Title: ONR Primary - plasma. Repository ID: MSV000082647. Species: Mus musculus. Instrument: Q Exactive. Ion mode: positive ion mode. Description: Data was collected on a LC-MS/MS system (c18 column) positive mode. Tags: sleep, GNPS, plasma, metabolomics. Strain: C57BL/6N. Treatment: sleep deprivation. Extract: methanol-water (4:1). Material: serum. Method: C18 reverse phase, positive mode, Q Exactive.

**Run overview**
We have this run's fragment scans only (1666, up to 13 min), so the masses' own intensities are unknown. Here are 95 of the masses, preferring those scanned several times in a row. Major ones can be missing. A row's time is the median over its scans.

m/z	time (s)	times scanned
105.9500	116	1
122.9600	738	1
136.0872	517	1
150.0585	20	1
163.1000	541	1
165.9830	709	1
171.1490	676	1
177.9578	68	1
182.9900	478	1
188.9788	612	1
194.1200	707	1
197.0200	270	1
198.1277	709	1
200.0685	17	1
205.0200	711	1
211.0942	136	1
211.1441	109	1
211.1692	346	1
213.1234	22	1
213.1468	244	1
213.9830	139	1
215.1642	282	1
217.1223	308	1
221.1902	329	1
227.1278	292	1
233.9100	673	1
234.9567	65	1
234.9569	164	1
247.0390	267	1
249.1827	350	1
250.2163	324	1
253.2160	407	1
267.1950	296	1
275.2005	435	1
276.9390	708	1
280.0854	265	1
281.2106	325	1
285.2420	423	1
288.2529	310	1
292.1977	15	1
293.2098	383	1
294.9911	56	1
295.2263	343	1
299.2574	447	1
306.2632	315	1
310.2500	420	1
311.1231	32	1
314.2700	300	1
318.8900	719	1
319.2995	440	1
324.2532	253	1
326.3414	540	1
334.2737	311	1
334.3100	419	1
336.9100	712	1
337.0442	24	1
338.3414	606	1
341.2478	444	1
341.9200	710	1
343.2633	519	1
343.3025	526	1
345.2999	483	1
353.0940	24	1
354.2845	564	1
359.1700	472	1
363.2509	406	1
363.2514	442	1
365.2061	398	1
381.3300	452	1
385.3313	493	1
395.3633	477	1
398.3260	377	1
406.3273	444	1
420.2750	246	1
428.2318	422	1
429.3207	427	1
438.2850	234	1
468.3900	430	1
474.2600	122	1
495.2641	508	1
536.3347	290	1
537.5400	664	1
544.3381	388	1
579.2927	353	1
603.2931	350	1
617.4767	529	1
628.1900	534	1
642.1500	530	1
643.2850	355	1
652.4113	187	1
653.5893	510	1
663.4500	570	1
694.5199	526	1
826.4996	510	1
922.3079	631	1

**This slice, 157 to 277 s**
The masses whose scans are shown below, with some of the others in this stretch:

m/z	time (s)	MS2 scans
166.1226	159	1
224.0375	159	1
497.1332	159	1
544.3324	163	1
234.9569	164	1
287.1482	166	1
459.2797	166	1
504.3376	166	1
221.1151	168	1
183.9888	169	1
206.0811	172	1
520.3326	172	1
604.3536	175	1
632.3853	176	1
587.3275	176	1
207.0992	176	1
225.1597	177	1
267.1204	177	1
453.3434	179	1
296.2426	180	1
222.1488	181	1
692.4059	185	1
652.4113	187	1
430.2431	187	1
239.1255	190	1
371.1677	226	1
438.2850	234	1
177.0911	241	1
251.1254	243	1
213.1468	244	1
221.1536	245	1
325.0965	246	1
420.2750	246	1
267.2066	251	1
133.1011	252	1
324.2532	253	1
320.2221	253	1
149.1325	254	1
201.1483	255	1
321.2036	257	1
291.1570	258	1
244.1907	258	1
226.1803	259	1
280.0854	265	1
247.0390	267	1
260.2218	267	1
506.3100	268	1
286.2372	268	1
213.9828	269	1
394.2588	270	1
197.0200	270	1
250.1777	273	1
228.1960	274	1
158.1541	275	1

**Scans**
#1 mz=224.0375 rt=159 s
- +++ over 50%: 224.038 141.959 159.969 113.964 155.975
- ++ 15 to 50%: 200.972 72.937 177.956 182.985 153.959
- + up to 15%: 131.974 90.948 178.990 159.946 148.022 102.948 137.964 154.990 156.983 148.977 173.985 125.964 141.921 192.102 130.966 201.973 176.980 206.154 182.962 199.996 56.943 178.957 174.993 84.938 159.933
Reads as inorganic or metal-containing ion.

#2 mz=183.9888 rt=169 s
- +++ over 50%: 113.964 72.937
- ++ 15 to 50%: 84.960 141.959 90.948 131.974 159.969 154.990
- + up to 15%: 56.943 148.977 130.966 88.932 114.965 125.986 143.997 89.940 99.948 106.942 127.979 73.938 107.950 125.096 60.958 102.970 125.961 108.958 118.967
Reads as inorganic or metal-containing ion.

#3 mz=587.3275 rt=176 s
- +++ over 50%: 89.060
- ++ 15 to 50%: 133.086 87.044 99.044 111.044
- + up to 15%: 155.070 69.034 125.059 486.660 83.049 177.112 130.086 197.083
C26H51O14+; most likely C26H50O14 as [M+H]+. No structure assigned.
Chance of each structure for C26H50O14 [M+H]+: 0.09 OCCOCCOCCOCCOCCOC1COC2C(OCCOCCOCCOCCOCCO)COC12 (in silico); 0.04 O=C(CCCCC(=O)OCCOCCOCCOCCOCCO)OCCOCCOCCOCCOCCO (in silico); 0.87 not listed
Peaks: 69.034: C4H5O+; 83.049: C5H7O+; 87.044: C4H7O2+; 89.060: C4H9O2+; 99.044: C5H7O2+; 111.044: C6H7O2+; 125.059: C7H9O2+; 133.086: C6H13O3+; 155.070: C8H11O3+; 177.112: C8H17O4+

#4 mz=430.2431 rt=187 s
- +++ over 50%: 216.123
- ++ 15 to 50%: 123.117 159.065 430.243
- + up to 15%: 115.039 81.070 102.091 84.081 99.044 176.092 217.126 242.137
Likely COC(=O)CCC(=O)OCCN1C(C)(C)CC(OC(=O)CCC(=O)OC)CC1(C)C (C21H35NO8, [M+H]+). Class: Carboxylic acids and derivatives.
Chance of each structure for C21H35NO8 [M+H]+: 0.78 COC(=O)CCC(=O)OCCN1C(C)(C)CC(OC(=O)CCC(=O)OC)CC1(C)C; 0.22 not listed
Peaks: 81.070: C6H9+; 84.081: C5H10N+ tetrahydropyridinium (piperidine type); 99.044: C5H7O2+; 102.091: C5H12NO+; 115.039: C5H7O3+ (*C(=O)CCC(=O)OC); 123.117: C9H15+; 159.065: C7H11O4+ (*CCOC(=O)CCC(=O)OC); 176.092: C7H14NO4+; 216.123: C10H18NO4+; 430.243: C21H36NO8+ (precursor)

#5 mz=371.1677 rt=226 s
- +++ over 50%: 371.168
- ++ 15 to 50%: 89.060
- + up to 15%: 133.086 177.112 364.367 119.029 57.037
Low-mass fragments fit 133.086 C6H13O3+, 89.060 C4H9O2+. Often a marker: 133.086 (polyethylene glycol unit), 89.060 (polyethylene glycol unit); isomers are possible. Ranked ion formulas (unconfirmed): C16H28NaO8+, score 0.37. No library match.

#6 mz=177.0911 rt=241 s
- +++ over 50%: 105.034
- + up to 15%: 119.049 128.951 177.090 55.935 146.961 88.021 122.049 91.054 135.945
The ion is C11H13O2+.
Peaks: 91.054: C7H7+; 105.034: C7H5O+; 119.049: C8H7O+; 177.090: C11H13O2+ (precursor)

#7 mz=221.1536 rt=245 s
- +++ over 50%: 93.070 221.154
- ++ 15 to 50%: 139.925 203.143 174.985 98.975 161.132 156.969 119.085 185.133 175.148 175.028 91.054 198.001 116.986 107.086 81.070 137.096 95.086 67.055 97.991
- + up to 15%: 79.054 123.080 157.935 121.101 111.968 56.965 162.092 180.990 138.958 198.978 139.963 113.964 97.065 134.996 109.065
The ion is C14H21O2+. A better scan would help confirm this.
Peaks: 67.055: C5H7+; 79.054: C6H7+; 81.070: C6H9+; 91.054: C7H7+; 93.070: C7H9+; 95.086: C7H11+; 97.065: C6H9O+; 107.086: C8H11+; 109.065: C7H9O+; 119.085: C9H11+; 121.101: C9H13+; 123.080: C8H11O+; 137.096: C9H13O+; 161.132: C12H17+; 175.148: C13H19+; 185.133: C14H17+; 203.143: C14H19O+; 221.154: C14H21O2+ (precursor)

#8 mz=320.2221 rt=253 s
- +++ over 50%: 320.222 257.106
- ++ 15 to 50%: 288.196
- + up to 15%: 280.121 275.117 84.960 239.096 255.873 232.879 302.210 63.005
Ion formula probably C19H30NO3+. Another ion of the same compound would help confirm this.

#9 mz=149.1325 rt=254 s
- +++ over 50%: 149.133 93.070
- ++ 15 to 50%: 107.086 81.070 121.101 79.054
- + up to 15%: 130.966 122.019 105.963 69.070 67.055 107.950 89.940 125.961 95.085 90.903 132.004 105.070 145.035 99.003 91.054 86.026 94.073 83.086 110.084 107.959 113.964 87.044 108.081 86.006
The ion is C11H17+.
Peaks: 67.055: C5H7+; 69.070: C5H9+; 79.054: C6H7+; 81.070: C6H9+; 91.054: C7H7+; 93.070: C7H9+; 95.085: C7H11+; 105.070: C8H9+; 107.086: C8H11+; 121.101: C9H13+; 149.133: C11H17+ (precursor)

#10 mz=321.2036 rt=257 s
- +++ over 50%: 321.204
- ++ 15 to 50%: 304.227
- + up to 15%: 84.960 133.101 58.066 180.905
Low-mass fragments fit 58.066 C3H8N+. Formula: undetermined. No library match.

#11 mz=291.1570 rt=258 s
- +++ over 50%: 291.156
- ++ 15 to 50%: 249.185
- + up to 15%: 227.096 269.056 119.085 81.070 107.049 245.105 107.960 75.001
Low-mass fragments fit 119.085 C9H11+, 107.049 C7H7O+, 81.070 C6H9+. Formula: undetermined. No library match.

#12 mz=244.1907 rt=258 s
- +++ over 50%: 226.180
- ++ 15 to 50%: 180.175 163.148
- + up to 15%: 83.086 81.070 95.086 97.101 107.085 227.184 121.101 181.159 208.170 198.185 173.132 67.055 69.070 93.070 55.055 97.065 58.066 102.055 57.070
C13H26NO3+; most likely C13H25NO3 as [M+H]+. No structure assigned. Class: Fatty Acyls.
Chance of each structure for C13H25NO3 [M+H]+: 0.21 13-amino-13-oxotridecanoic acid, NC(=O)CCCCCCCCCCCC(=O)O (in silico); 0.79 not listed
Peaks: 67.055: C5H7+; 69.070: C5H9+; 81.070: C6H9+; 83.086: C6H11+; 95.086: C7H11+; 97.101: C7H13+; 107.085: C8H11+; 121.101: C9H13+; 163.148: C12H19+; 173.132: C13H17+; 180.175: C12H22N+; 181.159: C12H21O+; 198.185: C12H24NO+; 208.170: C13H22NO+; 226.180: C13H24NO2+

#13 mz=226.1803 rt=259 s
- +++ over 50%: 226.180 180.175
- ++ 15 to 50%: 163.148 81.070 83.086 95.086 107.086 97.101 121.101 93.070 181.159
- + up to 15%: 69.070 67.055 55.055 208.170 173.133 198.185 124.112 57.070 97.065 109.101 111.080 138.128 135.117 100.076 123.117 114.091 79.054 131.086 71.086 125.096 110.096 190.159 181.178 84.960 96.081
Comes out with scan 12, and the two masses fit one molecule, C13H25NO3, as [M+H]+ there and [M+H-H2O]+ here. The ion is then C13H24NO2+.
Peaks: 55.055: C4H7+; 57.070: C4H9+; 67.055: C5H7+; 69.070: C5H9+; 71.086: C5H11+; 79.054: C6H7+; 81.070: C6H9+; 83.086: C6H11+; 93.070: C7H9+; 95.086: C7H11+; 96.081: C6H10N+; 97.065: C6H9O+; 97.101: C7H13+; 100.076: C5H10NO+; 107.086: C8H11+; 109.101: C8H13+; 110.096: C7H12N+; 111.080: C7H11O+; 114.091: C6H12NO+; 121.101: C9H13+; 123.117: C9H15+; 124.112: C8H14N+; 125.096: C8H13O+; 135.117: C10H15+; 138.128: C9H16N+; 163.148: C12H19+; 180.175: C12H22N+; 181.159: C12H21O+; 226.180: C13H24NO2+ (precursor)

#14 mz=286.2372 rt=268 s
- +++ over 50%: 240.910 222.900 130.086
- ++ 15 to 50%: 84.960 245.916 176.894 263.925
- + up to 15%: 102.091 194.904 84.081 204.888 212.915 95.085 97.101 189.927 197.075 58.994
Ion formula probably C16H32NO3+. This spectrum alone may not be enough to confirm it. Some main peaks are unassigned, so the spectrum may be mixed.

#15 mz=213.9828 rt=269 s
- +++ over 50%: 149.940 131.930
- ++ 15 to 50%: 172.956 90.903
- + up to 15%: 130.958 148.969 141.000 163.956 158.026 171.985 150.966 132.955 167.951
Reads as inorganic or metal-containing ion.

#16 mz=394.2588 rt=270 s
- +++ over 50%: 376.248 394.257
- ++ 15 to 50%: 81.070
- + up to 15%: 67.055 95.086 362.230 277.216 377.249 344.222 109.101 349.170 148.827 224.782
The ion is C22H36NO5+.
Peaks: 67.055: C5H7+; 81.070: C6H9+; 95.086: C7H11+; 109.101: C8H13+; 277.216: C18H29O2+; 344.222: C21H30NO3+; 376.248: C22H34NO4+; 394.257: C22H36NO5+ (precursor)

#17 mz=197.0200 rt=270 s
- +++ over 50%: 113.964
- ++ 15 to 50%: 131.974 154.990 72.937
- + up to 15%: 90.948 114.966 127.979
Reads as inorganic or metal-containing ion.

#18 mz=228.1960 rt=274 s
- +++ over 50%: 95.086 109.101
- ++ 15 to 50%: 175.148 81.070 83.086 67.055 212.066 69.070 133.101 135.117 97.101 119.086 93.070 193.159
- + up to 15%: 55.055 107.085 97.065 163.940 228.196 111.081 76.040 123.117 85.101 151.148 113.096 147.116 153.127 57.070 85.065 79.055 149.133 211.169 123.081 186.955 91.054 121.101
The ion is C13H26NO2+. Class: Fatty Acyls.
Peaks: 55.055: C4H7+; 57.070: C4H9+; 67.055: C5H7+; 69.070: C5H9+; 76.040: C2H6NO2+; 79.055: C6H7+; 81.070: C6H9+; 83.086: C6H11+; 85.065: C5H9O+; 85.101: C6H13+; 93.070: C7H9+; 95.086: C7H11+; 97.065: C6H9O+; 97.101: C7H13+; 107.085: C8H11+; 109.101: C8H13+; 111.081: C7H11O+; 113.096: C7H13O+; 119.086: C9H11+; 123.081: C8H11O+; 123.117: C9H15+; 133.101: C10H13+; 135.117: C10H15+; 147.116: C11H15+; 149.133: C11H17+; 151.148: C11H19+; 153.127: C10H17O+; 175.148: C13H19+; 193.159: C13H21O+; 211.169: C13H23O2+; 228.196: C13H26NO2+ (precursor)

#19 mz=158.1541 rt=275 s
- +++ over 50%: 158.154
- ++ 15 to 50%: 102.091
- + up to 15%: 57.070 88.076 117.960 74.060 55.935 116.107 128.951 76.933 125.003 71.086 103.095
C9H20NO+; most likely C9H19NO as [M+H]+. No structure assigned.
Peaks: 57.070: C4H9+; 74.060: C3H8NO+; 88.076: C4H10NO+; 102.091: C5H12NO+; 116.107: C6H14NO+; 158.154: C9H20NO+ (precursor)

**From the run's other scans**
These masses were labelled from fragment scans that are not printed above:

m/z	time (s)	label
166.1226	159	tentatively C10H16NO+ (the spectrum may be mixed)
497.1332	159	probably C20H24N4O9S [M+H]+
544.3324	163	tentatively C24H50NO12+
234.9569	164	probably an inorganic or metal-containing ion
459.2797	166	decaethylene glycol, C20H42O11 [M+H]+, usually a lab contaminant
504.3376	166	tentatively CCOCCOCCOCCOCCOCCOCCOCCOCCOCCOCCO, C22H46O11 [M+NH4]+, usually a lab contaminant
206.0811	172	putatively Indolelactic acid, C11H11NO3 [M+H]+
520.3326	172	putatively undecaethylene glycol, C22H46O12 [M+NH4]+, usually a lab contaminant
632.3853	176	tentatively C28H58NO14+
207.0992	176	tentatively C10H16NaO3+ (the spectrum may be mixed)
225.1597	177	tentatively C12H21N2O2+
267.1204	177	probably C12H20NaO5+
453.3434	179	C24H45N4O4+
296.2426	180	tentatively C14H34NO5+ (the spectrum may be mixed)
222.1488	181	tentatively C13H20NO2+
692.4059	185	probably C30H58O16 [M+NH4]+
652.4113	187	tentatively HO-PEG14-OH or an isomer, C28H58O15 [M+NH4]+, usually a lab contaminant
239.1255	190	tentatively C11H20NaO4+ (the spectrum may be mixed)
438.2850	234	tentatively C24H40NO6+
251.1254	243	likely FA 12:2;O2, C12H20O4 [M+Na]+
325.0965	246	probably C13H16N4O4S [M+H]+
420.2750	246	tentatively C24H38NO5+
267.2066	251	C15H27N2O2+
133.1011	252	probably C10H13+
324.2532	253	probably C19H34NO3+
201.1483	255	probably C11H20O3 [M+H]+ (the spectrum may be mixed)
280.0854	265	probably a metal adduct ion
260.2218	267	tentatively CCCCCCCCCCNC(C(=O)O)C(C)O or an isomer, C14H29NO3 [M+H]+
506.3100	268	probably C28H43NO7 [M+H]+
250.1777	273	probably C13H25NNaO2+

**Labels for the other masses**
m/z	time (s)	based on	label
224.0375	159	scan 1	probably an inorganic or metal-containing ion
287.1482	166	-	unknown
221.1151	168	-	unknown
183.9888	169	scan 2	probably an inorganic or metal-containing ion
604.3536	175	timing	probably [M+NH4]+ of the molecule that gives 587.3275 (C26H50O14)
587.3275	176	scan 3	probably C26H50O14 [M+H]+
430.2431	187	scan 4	likely COC(=O)CCC(=O)OCCN1C(C)(C)CC(OC(=O)CCC(=O)OC)CC1(C)C, C21H35NO8 [M+H]+, usually a lab contaminant
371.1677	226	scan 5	unknown
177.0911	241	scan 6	C11H13O2+
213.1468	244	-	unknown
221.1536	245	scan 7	probably C14H21O2+
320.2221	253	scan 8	tentatively C19H30NO3+
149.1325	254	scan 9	C11H17+
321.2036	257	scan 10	unknown
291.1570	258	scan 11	unknown
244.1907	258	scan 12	probably C13H25NO3 [M+H]+
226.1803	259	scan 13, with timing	probably [M+H-H2O]+ of the molecule that gives 244.1907 (C13H25NO3)
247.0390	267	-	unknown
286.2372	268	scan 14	tentatively C16H32NO3+ (the spectrum may be mixed)
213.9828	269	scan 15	probably an inorganic or metal-containing ion
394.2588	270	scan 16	C22H36NO5+
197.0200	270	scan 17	probably an inorganic or metal-containing ion
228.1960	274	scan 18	C13H26NO2+
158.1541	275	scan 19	probably C9H19NO [M+H]+

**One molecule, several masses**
- At 176 s, 2 masses probably come from one molecule, C26H50O14: 587.3275 [M+H]+ and 604.3536 [M+NH4]+.
- At 258 s, 2 masses probably come from one molecule, C13H25NO3: 244.1907 [M+H]+ and 226.1803 [M+H-H2O]+.